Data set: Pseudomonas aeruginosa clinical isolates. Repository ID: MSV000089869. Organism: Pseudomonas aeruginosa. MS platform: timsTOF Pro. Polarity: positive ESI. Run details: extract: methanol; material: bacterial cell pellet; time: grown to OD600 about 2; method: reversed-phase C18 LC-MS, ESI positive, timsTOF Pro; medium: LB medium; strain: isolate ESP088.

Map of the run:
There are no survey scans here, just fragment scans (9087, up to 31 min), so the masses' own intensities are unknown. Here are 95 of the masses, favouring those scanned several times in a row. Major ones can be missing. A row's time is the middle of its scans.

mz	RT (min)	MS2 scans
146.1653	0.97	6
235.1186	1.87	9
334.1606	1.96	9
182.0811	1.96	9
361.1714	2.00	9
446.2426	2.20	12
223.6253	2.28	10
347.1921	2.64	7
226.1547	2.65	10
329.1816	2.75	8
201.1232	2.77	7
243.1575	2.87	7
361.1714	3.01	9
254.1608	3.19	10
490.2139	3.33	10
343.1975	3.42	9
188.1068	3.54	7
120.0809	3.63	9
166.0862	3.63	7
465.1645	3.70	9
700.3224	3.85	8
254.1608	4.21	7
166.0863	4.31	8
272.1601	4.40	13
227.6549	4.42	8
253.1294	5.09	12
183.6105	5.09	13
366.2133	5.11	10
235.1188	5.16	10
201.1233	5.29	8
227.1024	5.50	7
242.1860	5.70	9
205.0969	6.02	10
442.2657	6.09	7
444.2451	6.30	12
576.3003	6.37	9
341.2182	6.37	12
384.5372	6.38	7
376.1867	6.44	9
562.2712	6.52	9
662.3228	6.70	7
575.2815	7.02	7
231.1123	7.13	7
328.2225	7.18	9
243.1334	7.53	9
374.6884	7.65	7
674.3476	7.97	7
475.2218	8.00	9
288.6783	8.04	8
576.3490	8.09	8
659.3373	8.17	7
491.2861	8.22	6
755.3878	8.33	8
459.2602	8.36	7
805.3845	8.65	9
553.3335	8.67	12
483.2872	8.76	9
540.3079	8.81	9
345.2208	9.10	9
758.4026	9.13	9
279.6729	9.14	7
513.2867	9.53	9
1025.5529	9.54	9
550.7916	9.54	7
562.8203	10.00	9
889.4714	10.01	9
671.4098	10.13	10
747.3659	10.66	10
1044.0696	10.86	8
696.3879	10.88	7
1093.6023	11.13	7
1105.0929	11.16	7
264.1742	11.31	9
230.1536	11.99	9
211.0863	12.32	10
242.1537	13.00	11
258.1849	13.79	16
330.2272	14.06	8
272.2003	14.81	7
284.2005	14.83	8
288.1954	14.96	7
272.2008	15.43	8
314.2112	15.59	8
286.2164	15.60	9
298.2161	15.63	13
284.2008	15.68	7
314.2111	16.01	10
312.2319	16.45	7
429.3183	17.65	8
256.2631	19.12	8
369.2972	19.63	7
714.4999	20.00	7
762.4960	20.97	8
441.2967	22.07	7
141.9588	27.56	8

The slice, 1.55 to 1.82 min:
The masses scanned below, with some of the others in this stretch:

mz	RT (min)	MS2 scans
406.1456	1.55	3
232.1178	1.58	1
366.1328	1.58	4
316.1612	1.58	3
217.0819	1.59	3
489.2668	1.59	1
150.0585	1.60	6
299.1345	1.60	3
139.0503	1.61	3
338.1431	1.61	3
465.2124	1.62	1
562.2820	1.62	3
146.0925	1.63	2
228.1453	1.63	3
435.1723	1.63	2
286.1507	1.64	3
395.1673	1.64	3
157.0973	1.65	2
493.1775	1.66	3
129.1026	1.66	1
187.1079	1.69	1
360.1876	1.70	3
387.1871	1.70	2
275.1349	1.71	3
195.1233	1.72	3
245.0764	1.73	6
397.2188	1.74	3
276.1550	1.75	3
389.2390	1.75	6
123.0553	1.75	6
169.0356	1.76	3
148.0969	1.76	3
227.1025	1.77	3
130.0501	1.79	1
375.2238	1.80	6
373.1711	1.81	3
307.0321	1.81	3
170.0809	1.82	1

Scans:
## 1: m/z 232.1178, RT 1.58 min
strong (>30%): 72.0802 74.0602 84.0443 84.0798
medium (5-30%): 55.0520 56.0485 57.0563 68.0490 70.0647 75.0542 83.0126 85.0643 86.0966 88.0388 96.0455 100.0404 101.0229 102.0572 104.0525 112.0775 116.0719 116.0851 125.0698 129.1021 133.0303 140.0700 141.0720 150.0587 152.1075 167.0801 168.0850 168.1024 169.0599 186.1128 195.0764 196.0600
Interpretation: Ion formula C10H18NO5+; adduct and structure open. Likely class: Carboxylic acids and derivatives.
Peaks: m/z 186.1128 C9H16NO3+ (loss of CH2O2); m/z 168.1024 C9H14NO2+ (loss of CH2O2 + H2O); m/z 152.1075 C9H14NO+ (loss of CH4O4); m/z 140.0700 C7H10NO2+ (loss of C3H8O3); m/z 101.0229 C4H5O3+; m/z 88.0388 C3H6NO2+; m/z 86.0966 C5H12N+; m/z 85.0643 C5H9O+; m/z 84.0443 C4H6NO+; m/z 83.0126 C4H3O2+; m/z 74.0602 C3H8NO+; m/z 72.0802 C4H10N+; m/z 70.0647 C4H8N+; m/z 68.0490 C4H6N+

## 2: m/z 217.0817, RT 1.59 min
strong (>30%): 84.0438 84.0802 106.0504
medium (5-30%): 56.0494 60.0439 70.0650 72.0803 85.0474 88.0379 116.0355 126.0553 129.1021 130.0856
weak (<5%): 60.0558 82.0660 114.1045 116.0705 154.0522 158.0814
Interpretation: Ion C8H13N2O5+, likely [M+H]+ of C8H12N2O5; structure open.
Candidates, with the chance of each: O=C1CCC(C(=O)NC(CO)C(=O)O)N1 as [M+H]+: 0.43; H-glu-ser-oh, NC(CCC(=O)O)C(=O)NC(CO)C(=O)O as [M+H-H2O]+: 0.07; not listed: 0.50
Peaks: m/z 130.0856 C6H12NO2+ (loss of C2HNO3); m/z 129.1021 C6H13N2O+ (loss of C2O4); m/z 126.0553 C6H8NO2+ (loss of C2H5NO3); m/z 116.0705 C5H10NO2+; m/z 106.0504 C3H8NO3+; m/z 84.0802 C5H10N+; m/z 84.0438 C4H6NO+; m/z 82.0660 C5H8N+; m/z 72.0803 C4H10N+; m/z 70.0650 C4H8N+; m/z 60.0439 C2H6NO+; m/z 56.0494 C3H6N+

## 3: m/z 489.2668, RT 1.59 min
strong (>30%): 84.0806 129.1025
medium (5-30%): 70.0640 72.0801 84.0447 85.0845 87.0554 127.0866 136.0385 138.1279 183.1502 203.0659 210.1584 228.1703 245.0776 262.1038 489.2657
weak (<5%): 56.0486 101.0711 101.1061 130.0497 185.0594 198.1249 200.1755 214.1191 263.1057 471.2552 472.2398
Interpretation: Fragments with one fitting formula: 138.1279 C9H16N+, 129.1025 C6H13N2O+, 127.0866 C6H11N2O+, 87.0554 C3H7N2O+, 84.0806 C5H10N+, 84.0447 C4H6NO+, 72.0801 C4H10N+. Often a marker: 84.0806 (lysine or pipecolate immonium); isomers are possible. Candidate ion formulas, none certain: C23H38N4NaO6+, score 0.12.

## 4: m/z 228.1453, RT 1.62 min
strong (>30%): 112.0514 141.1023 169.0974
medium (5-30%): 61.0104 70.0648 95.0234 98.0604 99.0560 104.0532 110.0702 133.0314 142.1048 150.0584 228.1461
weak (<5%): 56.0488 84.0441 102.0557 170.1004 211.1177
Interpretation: Ion C9H18N5O2+, likely [M+H]+ of C9H17N5O2; structure open.
Peaks: m/z 228.1461 C9H18N5O2+ precursor; m/z 169.0974 C8H13N2O2+ (loss of CH5N3); m/z 141.1023 C7H13N2O+ (loss of C2H5N3O); m/z 112.0514 C4H6N3O+; m/z 99.0560 C4H7N2O+; m/z 98.0604 C5H8NO+; m/z 95.0234 C4H3N2O+; m/z 70.0648 C4H8N+; m/z 56.0488 C3H6N+

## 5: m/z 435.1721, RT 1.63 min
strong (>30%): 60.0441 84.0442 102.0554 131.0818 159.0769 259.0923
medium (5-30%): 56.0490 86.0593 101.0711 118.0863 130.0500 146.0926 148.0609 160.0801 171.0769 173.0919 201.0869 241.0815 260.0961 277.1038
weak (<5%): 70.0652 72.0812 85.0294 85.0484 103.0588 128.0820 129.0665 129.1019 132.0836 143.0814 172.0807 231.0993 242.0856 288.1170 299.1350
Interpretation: Ion C16H27N4O10+, likely [M+H]+ of C16H26N4O10; structure open. Likely class: Polypeptides.
Candidates for C16H26N4O10 [M+H]+, with the chance of each: CC(NC(=O)C(N)CO)C(=O)NC(CCC(=O)O)C(=O)NC(CCC(=O)O)C(=O)O (in silico): 0.13; not listed: 0.87
Peaks: m/z 277.1038 C10H17N2O7+; m/z 259.0923 C10H15N2O6+; m/z 241.0815 C10H13N2O5+; m/z 201.0869 C8H13N2O4+; m/z 173.0919 C7H13N2O3+; m/z 171.0769 C7H11N2O3+; m/z 159.0769 C6H11N2O3+; m/z 148.0609 C5H10NO4+; m/z 146.0926 C5H12N3O2+; m/z 143.0814 C6H11N2O2+; m/z 131.0818 C5H11N2O2+; m/z 130.0500 C5H8NO3+; m/z 129.1019 C6H13N2O+; m/z 118.0863 C5H12NO2+; m/z 102.0554 C4H8NO2+; m/z 101.0711 C4H9N2O+; m/z 86.0593 C4H8NO+; m/z 84.0442 C4H6NO+; m/z 72.0812 C4H10N+; m/z 60.0441 C2H6NO+; m/z 56.0490 C3H6N+

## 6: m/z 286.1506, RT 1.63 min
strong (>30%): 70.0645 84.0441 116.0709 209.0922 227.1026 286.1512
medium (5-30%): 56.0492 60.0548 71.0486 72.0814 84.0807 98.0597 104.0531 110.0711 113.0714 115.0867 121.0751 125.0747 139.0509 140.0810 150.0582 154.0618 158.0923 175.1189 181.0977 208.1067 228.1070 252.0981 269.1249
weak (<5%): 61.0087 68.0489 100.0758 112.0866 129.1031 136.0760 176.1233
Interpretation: Ion C11H20N5O4+, likely [M+H]+ of C11H19N5O4; structure open. Likely class: Carboxylic acids and derivatives.
Candidates for C11H19N5O4 [M+H]+, with the chance of each: NC(N)=NCCCC(NC(=O)C1CCC(=O)N1)C(=O)O: 0.16; not listed: 0.84
Peaks: m/z 286.1512 C11H20N5O4+ precursor; m/z 269.1249 C11H17N4O4+ (loss of NH3); m/z 227.1026 C10H15N2O4+ (loss of CH5N3); m/z 209.0922 C10H13N2O3+ (loss of CH7N3O); m/z 181.0977 C9H13N2O2+; m/z 175.1189 C6H15N4O2+; m/z 158.0923 C6H12N3O2+; m/z 154.0618 C6H8N3O2+; m/z 140.0810 C6H10N3O+; m/z 139.0509 C6H7N2O2+; m/z 136.0760 C8H10NO+; m/z 129.1031 C6H13N2O+; m/z 116.0709 C5H10NO2+; m/z 115.0867 C5H11N2O+; m/z 113.0714 C5H9N2O+; m/z 112.0866 C5H10N3+; m/z 110.0711 C5H8N3+; m/z 100.0758 C5H10NO+; m/z 98.0597 C5H8NO+; m/z 84.0807 C5H10N+; m/z 84.0441 C4H6NO+; m/z 72.0814 C4H10N+; m/z 71.0486 C4H7O+; m/z 70.0645 C4H8N+; m/z 68.0489 C4H6N+; m/z 56.0492 C3H6N+

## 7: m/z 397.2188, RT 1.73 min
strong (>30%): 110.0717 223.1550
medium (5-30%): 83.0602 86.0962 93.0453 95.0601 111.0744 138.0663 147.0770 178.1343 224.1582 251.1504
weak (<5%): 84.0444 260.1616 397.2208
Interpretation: [M+H]+ of C17H28N6O5; a weak lead is CCC(C)C(NC(=O)C(N)Cc1cnc[nH]1)C(=O)NC(CCC(N)=O)C(=O)O or something close to it.
Candidates for C17H28N6O5 [M+H]+, with the chance of each: CCC(C)C(NC(=O)C(N)Cc1cnc[nH]1)C(=O)NC(CCC(N)=O)C(=O)O: 0.18; CC(C)CC(NC(=O)C(N)Cc1cnc[nH]1)C(=O)NC(CCC(N)=O)C(=O)O: 0.10; not listed: 0.72
Peaks: m/z 397.2208 C17H29N6O5+ precursor; m/z 260.1616 C11H22N3O4+; m/z 251.1504 C12H19N4O2+; m/z 178.1343 C10H16N3+; m/z 147.0770 C5H11N2O3+; m/z 138.0663 C6H8N3O+; m/z 110.0717 C5H8N3+; m/z 95.0601 C5H7N2+; m/z 93.0453 C5H5N2+; m/z 86.0962 C5H12N+; m/z 83.0602 C4H7N2+

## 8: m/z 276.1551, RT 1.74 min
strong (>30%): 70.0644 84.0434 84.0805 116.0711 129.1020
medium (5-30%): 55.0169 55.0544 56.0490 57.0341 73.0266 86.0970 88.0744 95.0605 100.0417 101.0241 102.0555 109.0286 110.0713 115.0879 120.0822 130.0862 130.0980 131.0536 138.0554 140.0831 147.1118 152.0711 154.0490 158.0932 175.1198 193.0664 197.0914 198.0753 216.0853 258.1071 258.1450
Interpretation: Best ion formula, uncertain: C11H22N3O5+. Likely class: Carboxylic acids and derivatives.
Candidates for C11H21N3O5 [M+H]+, with the chance of each: gamma-Glutamyllysine, NCCCCC(NC(=O)CCC(N)C(=O)O)C(=O)O: 0.15; lysylglutamic acid, NCCCCC(N)C(=O)NC(CCC(=O)O)C(=O)O: 0.10; NC(CCCCNC(=O)CCC(N)C(=O)O)C(=O)O: 0.07; H-Glu-Lys-OH, NCCCCC(NC(=O)C(N)CCC(=O)O)C(=O)O: 0.06; not listed: 0.62
Peaks: m/z 258.1450 C11H20N3O4+ (loss of H2O); m/z 198.0753 C9H12NO4+; m/z 197.0914 C9H13N2O3+; m/z 158.0932 C6H12N3O2+; m/z 152.0711 C8H10NO2+; m/z 138.0554 C7H8NO2+; m/z 130.0980 C5H12N3O+; m/z 130.0862 C6H12NO2+; m/z 129.1020 C6H13N2O+; m/z 116.0711 C5H10NO2+; m/z 110.0713 C5H8N3+; m/z 109.0286 C6H5O2+; m/z 102.0555 C4H8NO2+; m/z 101.0241 C4H5O3+; m/z 95.0605 C5H7N2+; m/z 86.0970 C5H12N+; m/z 84.0805 C5H10N+; m/z 70.0644 C4H8N+; m/z 57.0341 C3H5O+; m/z 56.0490 C3H6N+; m/z 55.0544 C4H7+

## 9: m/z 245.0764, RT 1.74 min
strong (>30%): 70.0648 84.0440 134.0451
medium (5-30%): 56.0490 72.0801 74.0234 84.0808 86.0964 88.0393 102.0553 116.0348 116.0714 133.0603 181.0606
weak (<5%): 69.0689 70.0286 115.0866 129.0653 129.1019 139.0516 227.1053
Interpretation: [M+H]+ of C9H12N2O6; a weak lead is PyroGlu-Asp, O=C(O)CC(NC(=O)C1CCC(=O)N1)C(=O)O or something close to it.
Candidates, with the chance of each: PyroGlu-Asp, O=C(O)CC(NC(=O)C1CCC(=O)N1)C(=O)O as [M+H]+: 0.37; NC(CCC(=O)O)C(=O)NC(CC(=O)O)C(=O)O as [M+H-H2O]+: 0.06; not listed: 0.57
Peaks: m/z 181.0606 C8H9N2O3+ (loss of CH2O2 + H2O); m/z 134.0451 C4H8NO4+; m/z 133.0603 C4H9N2O3+; m/z 129.1019 C6H13N2O+; m/z 116.0714 C5H10NO2+; m/z 116.0348 C4H6NO3+; m/z 115.0866 C5H11N2O+; m/z 102.0553 C4H8NO2+; m/z 88.0393 C3H6NO2+; m/z 84.0808 C5H10N+; m/z 84.0440 C4H6NO+; m/z 74.0234 C2H4NO2+; m/z 72.0801 C4H10N+; m/z 70.0648 C4H8N+; m/z 56.0490 C3H6N+

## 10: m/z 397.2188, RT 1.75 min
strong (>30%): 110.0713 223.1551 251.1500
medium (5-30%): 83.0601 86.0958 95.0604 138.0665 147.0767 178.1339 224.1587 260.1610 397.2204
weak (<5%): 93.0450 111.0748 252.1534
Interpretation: [M+H]+ of C17H28N6O5; a weak lead is CCC(C)C(NC(=O)C(N)Cc1cnc[nH]1)C(=O)NC(CCC(N)=O)C(=O)O or something close to it. Likely class: Polypeptides.
Candidates for C17H28N6O5 [M+H]+, with the chance of each: CCC(C)C(NC(=O)C(N)Cc1cnc[nH]1)C(=O)NC(CCC(N)=O)C(=O)O: 0.18; CC(C)CC(NC(=O)C(N)Cc1cnc[nH]1)C(=O)NC(CCC(N)=O)C(=O)O: 0.10; not listed: 0.72
Peaks: m/z 397.2204 C17H29N6O5+ precursor; m/z 260.1610 C11H22N3O4+; m/z 251.1500 C12H19N4O2+; m/z 178.1339 C10H16N3+; m/z 147.0767 C5H11N2O3+; m/z 138.0665 C6H8N3O+; m/z 110.0713 C5H8N3+; m/z 95.0604 C5H7N2+; m/z 93.0450 C5H5N2+; m/z 86.0958 C5H12N+; m/z 83.0601 C4H7N2+

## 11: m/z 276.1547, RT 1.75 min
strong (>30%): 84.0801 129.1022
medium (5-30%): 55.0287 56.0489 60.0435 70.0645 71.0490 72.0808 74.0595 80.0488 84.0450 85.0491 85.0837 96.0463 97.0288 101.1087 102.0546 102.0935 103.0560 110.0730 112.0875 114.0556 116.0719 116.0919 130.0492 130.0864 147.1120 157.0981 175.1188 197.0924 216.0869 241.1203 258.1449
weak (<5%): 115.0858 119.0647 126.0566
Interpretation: Ion C11H22N3O5+, likely [M+H]+ of C11H21N3O5; structure open.
Candidates for C11H21N3O5 [M+H]+, with the chance of each: H-Glu-Lys-OH, NCCCCC(NC(=O)C(N)CCC(=O)O)C(=O)O: 0.44; gamma-Glutamyllysine, NCCCCC(NC(=O)CCC(N)C(=O)O)C(=O)O: 0.20; lysylglutamic acid, NCCCCC(N)C(=O)NC(CCC(=O)O)C(=O)O: 0.11; not listed: 0.25
Peaks: m/z 258.1449 C11H20N3O4+ (loss of H2O); m/z 216.0869 C9H14NO5+ (loss of C2H8N2); m/z 197.0924 C9H13N2O3+; m/z 157.0981 C7H13N2O2+; m/z 147.1120 C6H15N2O2+; m/z 130.0864 C6H12NO2+; m/z 130.0492 C5H8NO3+; m/z 129.1022 C6H13N2O+; m/z 115.0858 C5H11N2O+; m/z 114.0556 C5H8NO2+; m/z 112.0875 C5H10N3+; m/z 102.0546 C4H8NO2+; m/z 97.0288 C5H5O2+; m/z 84.0801 C5H10N+; m/z 84.0450 C4H6NO+; m/z 80.0488 C5H6N+; m/z 74.0595 C3H8NO+; m/z 72.0808 C4H10N+; m/z 71.0490 C4H7O+; m/z 70.0645 C4H8N+; m/z 60.0435 C2H6NO+; m/z 56.0489 C3H6N+; m/z 55.0287 C2H3N2+

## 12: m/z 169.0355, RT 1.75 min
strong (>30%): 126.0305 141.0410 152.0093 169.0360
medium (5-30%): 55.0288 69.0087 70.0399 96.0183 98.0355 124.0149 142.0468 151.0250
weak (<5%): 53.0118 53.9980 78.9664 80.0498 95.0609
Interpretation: Ion C5H5N4O3+, likely [M+H]+ of C5H4N4O3; structure open.
Candidates for C5H4N4O3 [M+H]+, with the chance of each: Uric acid, O=c1[nH]c(=O)c2[nH]c(O)nc2[nH]1: 0.31; 2,4-dihydro-1H-pyrazolo[4,3-d]pyrimidine-3,5,7-trione, O=c1[nH]c(=O)c2[nH][nH]c(=O)c2[nH]1: 0.06; not listed: 0.63
Peaks: m/z 169.0360 C5H5N4O3+ precursor; m/z 151.0250 C5H3N4O2+ (loss of H2O); m/z 141.0410 C4H5N4O2+ (loss of CO); m/z 126.0305 C4H4N3O2+ (loss of HNCO); m/z 124.0149 C4H2N3O2+ (loss of CH3NO); m/z 98.0355 C3H4N3O+ (loss of C2HNO2); m/z 69.0087 C2HN2O+; m/z 55.0288 C2H3N2+

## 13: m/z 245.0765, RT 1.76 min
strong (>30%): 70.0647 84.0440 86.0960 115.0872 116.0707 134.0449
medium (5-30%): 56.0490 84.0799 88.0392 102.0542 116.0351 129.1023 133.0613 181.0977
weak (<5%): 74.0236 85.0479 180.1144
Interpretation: [M+H]+ of C9H12N2O6; a weak lead is PyroGlu-Asp, O=C(O)CC(NC(=O)C1CCC(=O)N1)C(=O)O or something close to it.
Candidates, with the chance of each: PyroGlu-Asp, O=C(O)CC(NC(=O)C1CCC(=O)N1)C(=O)O as [M+H]+: 0.37; NC(CCC(=O)O)C(=O)NC(CC(=O)O)C(=O)O as [M+H-H2O]+: 0.06; not listed: 0.57
Peaks: m/z 134.0449 C4H8NO4+; m/z 133.0613 C4H9N2O3+; m/z 129.1023 C6H13N2O+; m/z 116.0707 C5H10NO2+; m/z 116.0351 C4H6NO3+; m/z 115.0872 C5H11N2O+; m/z 102.0542 C4H8NO2+; m/z 88.0392 C3H6NO2+; m/z 84.0799 C5H10N+; m/z 84.0440 C4H6NO+; m/z 74.0236 C2H4NO2+; m/z 70.0647 C4H8N+; m/z 56.0490 C3H6N+

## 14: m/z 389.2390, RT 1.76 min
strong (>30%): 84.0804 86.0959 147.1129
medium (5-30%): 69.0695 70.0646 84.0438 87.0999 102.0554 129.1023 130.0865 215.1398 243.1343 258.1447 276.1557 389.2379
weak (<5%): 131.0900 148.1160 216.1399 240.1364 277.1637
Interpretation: [M+H]+ of C17H32N4O6; a weak lead is glutamylleucyllysine, CC(C)CC(NC(=O)C(N)CCC(=O)O)C(=O)NC(CCCCN)C(=O)O or something close to it.
Candidates for C17H32N4O6 [M+H]+, with the chance of each: glutamylleucyllysine, CC(C)CC(NC(=O)C(N)CCC(=O)O)C(=O)NC(CCCCN)C(=O)O: 0.21; leucylglutamyllysine, CC(C)CC(N)C(=O)NC(CCC(=O)O)C(=O)NC(CCCCN)C(=O)O: 0.09; glutamylisoleucyllysine, CCC(C)C(NC(=O)C(N)CCC(=O)O)C(=O)NC(CCCCN)C(=O)O: 0.06; IEK, CCC(C)C(N)C(=O)NC(CCC(=O)O)C(=O)NC(CCCCN)C(=O)O: 0.04; not listed: 0.60
Peaks: m/z 389.2379 C17H33N4O6+ precursor; m/z 276.1557 C11H22N3O5+; m/z 258.1447 C11H20N3O4+; m/z 243.1343 C11H19N2O4+; m/z 215.1398 C10H19N2O3+; m/z 147.1129 C6H15N2O2+; m/z 130.0865 C6H12NO2+; m/z 129.1023 C6H13N2O+; m/z 102.0554 C4H8NO2+; m/z 86.0959 C5H12N+; m/z 84.0804 C5H10N+; m/z 84.0438 C4H6NO+; m/z 70.0646 C4H8N+; m/z 69.0695 C5H9+

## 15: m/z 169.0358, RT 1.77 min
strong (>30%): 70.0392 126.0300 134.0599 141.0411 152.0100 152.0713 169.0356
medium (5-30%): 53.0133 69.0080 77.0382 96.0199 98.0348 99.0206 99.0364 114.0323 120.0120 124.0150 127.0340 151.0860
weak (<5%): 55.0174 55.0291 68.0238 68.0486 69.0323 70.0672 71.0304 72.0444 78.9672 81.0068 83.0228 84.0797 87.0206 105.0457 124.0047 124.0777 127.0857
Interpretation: [M+H]+ of C5H4N4O3; best candidate, uncertain: Uric acid, O=c1[nH]c(=O)c2[nH]c(O)nc2[nH]1. Likely class: Imidazopyrimidines.
Candidates for C5H4N4O3 [M+H]+, with the chance of each: Uric acid, O=c1[nH]c(=O)c2[nH]c(O)nc2[nH]1: 0.61; not listed: 0.39
Peaks: m/z 169.0356 C5H5N4O3+ precursor; m/z 141.0411 C4H5N4O2+ (loss of CO); m/z 126.0300 C4H4N3O2+ (loss of HNCO); m/z 124.0150 C4H2N3O2+ (loss of CH3NO); m/z 98.0348 C3H4N3O+ (loss of C2HNO2); m/z 96.0199 C3H2N3O+ (loss of C2H3NO2); m/z 69.0080 C2HN2O+; m/z 53.0133 C2HN2+

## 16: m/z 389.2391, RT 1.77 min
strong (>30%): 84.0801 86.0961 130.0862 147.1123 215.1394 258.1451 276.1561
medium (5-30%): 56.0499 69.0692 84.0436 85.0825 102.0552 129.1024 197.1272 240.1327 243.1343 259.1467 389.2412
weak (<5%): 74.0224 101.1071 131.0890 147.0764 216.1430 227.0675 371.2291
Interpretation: [M+H]+ of C17H32N4O6; a weak lead is glutamylleucyllysine, CC(C)CC(NC(=O)C(N)CCC(=O)O)C(=O)NC(CCCCN)C(=O)O or something close to it.
Candidates for C17H32N4O6 [M+H]+, with the chance of each: glutamylleucyllysine, CC(C)CC(NC(=O)C(N)CCC(=O)O)C(=O)NC(CCCCN)C(=O)O: 0.21; leucylglutamyllysine, CC(C)CC(N)C(=O)NC(CCC(=O)O)C(=O)NC(CCCCN)C(=O)O: 0.09; glutamylisoleucyllysine, CCC(C)C(NC(=O)C(N)CCC(=O)O)C(=O)NC(CCCCN)C(=O)O: 0.06; IEK, CCC(C)C(N)C(=O)NC(CCC(=O)O)C(=O)NC(CCCCN)C(=O)O: 0.04; not listed: 0.60
Peaks: m/z 389.2412 C17H33N4O6+ precursor; m/z 276.1561 C11H22N3O5+; m/z 258.1451 C11H20N3O4+; m/z 243.1343 C11H19N2O4+; m/z 215.1394 C10H19N2O3+; m/z 147.1123 C6H15N2O2+; m/z 147.0764 C5H11N2O3+; m/z 130.0862 C6H12NO2+; m/z 129.1024 C6H13N2O+; m/z 102.0552 C4H8NO2+; m/z 101.1071 C5H13N2+; m/z 86.0961 C5H12N+; m/z 84.0801 C5H10N+; m/z 84.0436 C4H6NO+; m/z 69.0692 C5H9+; m/z 56.0499 C3H6N+

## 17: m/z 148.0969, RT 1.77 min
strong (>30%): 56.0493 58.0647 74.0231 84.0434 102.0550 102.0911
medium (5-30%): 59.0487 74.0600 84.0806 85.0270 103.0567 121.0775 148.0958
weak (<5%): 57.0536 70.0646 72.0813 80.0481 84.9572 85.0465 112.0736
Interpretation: Ion formula C6H14NO3+; adduct and structure open. Likely class: Carboxylic acids and derivatives.
Peaks: m/z 148.0958 C6H14NO3+ precursor; m/z 102.0911 C5H12NO+ (loss of CH2O2); m/z 102.0550 C4H8NO2+ (loss of C2H6O); m/z 84.0806 C5H10N+ (loss of CH2O2 + H2O); m/z 74.0600 C3H8NO+ (loss of C3H6O2); m/z 74.0231 C2H4NO2+ (loss of C4H10O); m/z 70.0646 C4H8N+ (loss of C2H6O3); m/z 59.0487 C3H7O+ (loss of C3H7NO2); m/z 58.0647 C3H8N+ (loss of C3H6O3); m/z 56.0493 C3H6N+ (loss of C3H8O3)

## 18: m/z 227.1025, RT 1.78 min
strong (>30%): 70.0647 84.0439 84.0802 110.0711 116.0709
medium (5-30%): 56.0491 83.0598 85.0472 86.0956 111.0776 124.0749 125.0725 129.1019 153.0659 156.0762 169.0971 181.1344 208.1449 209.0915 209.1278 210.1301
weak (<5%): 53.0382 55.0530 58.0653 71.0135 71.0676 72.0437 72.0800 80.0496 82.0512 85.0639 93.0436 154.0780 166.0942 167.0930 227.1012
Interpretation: Ion C10H15N2O4+, likely [M+H]+ of C10H14N2O4; structure open.
Peaks: m/z 227.1012 C10H15N2O4+ precursor; m/z 209.0915 C10H13N2O3+ (loss of H2O); m/z 169.0971 C8H13N2O2+ (loss of C2H2O2); m/z 153.0659 C7H9N2O2+ (loss of C3H6O2); m/z 129.1019 C6H13N2O+ (loss of C4H2O3); m/z 124.0749 C7H10NO+; m/z 116.0709 C5H10NO2+; m/z 86.0956 C5H12N+; m/z 84.0802 C5H10N+; m/z 84.0439 C4H6NO+; m/z 83.0598 C4H7N2+; m/z 80.0496 C5H6N+; m/z 70.0647 C4H8N+; m/z 56.0491 C3H6N+; m/z 53.0382 C4H5+

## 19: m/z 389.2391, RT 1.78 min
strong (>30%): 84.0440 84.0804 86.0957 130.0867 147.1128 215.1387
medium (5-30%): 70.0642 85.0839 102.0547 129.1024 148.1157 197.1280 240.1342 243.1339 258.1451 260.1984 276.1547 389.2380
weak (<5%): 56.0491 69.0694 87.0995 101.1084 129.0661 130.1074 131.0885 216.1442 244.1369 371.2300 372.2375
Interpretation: [M+H]+ of C17H32N4O6; a weak lead is glutamylleucyllysine, CC(C)CC(NC(=O)C(N)CCC(=O)O)C(=O)NC(CCCCN)C(=O)O or something close to it.
Candidates for C17H32N4O6 [M+H]+, with the chance of each: glutamylleucyllysine, CC(C)CC(NC(=O)C(N)CCC(=O)O)C(=O)NC(CCCCN)C(=O)O: 0.21; leucylglutamyllysine, CC(C)CC(N)C(=O)NC(CCC(=O)O)C(=O)NC(CCCCN)C(=O)O: 0.09; glutamylisoleucyllysine, CCC(C)C(NC(=O)C(N)CCC(=O)O)C(=O)NC(CCCCN)C(=O)O: 0.06; IEK, CCC(C)C(N)C(=O)NC(CCC(=O)O)C(=O)NC(CCCCN)C(=O)O: 0.04; not listed: 0.60
Peaks: m/z 389.2380 C17H33N4O6+ precursor; m/z 371.2300 C17H31N4O5+ (loss of H2O); m/z 276.1547 C11H22N3O5+; m/z 258.1451 C11H20N3O4+; m/z 243.1339 C11H19N2O4+; m/z 240.1342 C11H18N3O3+; m/z 215.1387 C10H19N2O3+; m/z 197.1280 C10H17N2O2+; m/z 147.1128 C6H15N2O2+; m/z 130.0867 C6H12NO2+; m/z 129.1024 C6H13N2O+; m/z 102.0547 C4H8NO2+; m/z 101.1084 C5H13N2+; m/z 86.0957 C5H12N+; m/z 84.0804 C5H10N+; m/z 84.0440 C4H6NO+; m/z 70.0642 C4H8N+

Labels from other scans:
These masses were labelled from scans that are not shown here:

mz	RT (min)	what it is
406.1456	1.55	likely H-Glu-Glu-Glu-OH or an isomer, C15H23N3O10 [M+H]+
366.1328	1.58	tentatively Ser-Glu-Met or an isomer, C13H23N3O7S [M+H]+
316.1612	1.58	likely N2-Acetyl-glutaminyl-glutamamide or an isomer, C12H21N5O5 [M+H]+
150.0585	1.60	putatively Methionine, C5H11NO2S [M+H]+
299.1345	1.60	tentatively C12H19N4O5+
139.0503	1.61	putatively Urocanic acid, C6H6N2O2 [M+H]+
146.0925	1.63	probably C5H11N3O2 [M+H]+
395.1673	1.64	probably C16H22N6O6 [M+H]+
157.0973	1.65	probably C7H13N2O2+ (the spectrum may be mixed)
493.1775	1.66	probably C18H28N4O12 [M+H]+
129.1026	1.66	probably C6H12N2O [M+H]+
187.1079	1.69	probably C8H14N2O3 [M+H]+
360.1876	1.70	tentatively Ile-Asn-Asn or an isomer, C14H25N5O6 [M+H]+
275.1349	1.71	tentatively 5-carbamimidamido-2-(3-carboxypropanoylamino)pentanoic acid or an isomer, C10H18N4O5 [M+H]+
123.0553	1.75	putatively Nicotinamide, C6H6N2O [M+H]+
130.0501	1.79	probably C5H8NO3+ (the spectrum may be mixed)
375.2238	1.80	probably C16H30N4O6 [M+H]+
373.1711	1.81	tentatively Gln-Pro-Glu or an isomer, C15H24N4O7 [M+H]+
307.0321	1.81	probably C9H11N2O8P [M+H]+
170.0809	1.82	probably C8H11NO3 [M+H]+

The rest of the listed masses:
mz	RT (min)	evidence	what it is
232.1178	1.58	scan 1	C10H18NO5+
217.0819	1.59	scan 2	probably C8H12N2O5 [M+H]+
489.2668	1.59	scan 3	not assigned
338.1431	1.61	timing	probably [M+Na]+ of the molecule that gives 316.1612 (likely N2-Acetyl-glutaminyl-glutamamide or an isomer)
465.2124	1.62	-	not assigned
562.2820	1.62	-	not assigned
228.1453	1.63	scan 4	probably C9H17N5O2 [M+H]+
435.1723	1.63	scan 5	probably C16H26N4O10 [M+H]+
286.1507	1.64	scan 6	probably C11H19N5O4 [M+H]+
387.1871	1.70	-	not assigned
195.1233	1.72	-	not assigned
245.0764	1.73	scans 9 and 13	tentatively PyroGlu-Asp or an isomer, C9H12N2O6 [M+H]+
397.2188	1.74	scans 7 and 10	tentatively CCC(C)C(NC(=O)C(N)Cc1cnc[nH]1)C(=O)NC(CCC(N)=O)C(=O)O or an isomer, C17H28N6O5 [M+H]+
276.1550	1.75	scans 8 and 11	probably C11H21N3O5 [M+H]+
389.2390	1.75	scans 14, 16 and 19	tentatively glutamylleucyllysine or an isomer, C17H32N4O6 [M+H]+
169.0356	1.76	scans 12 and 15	tentatively Uric acid, C5H4N4O3 [M+H]+
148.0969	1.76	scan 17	C6H14NO3+
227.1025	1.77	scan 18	probably C10H14N2O4 [M+H]+

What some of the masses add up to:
- At 1.58 min, 2 masses probably come from one molecule, likely N2-Acetyl-glutaminyl-glutamamide or an isomer (C12H21N5O5): 316.1612 [M+H]+ and 338.1431 [M+Na]+.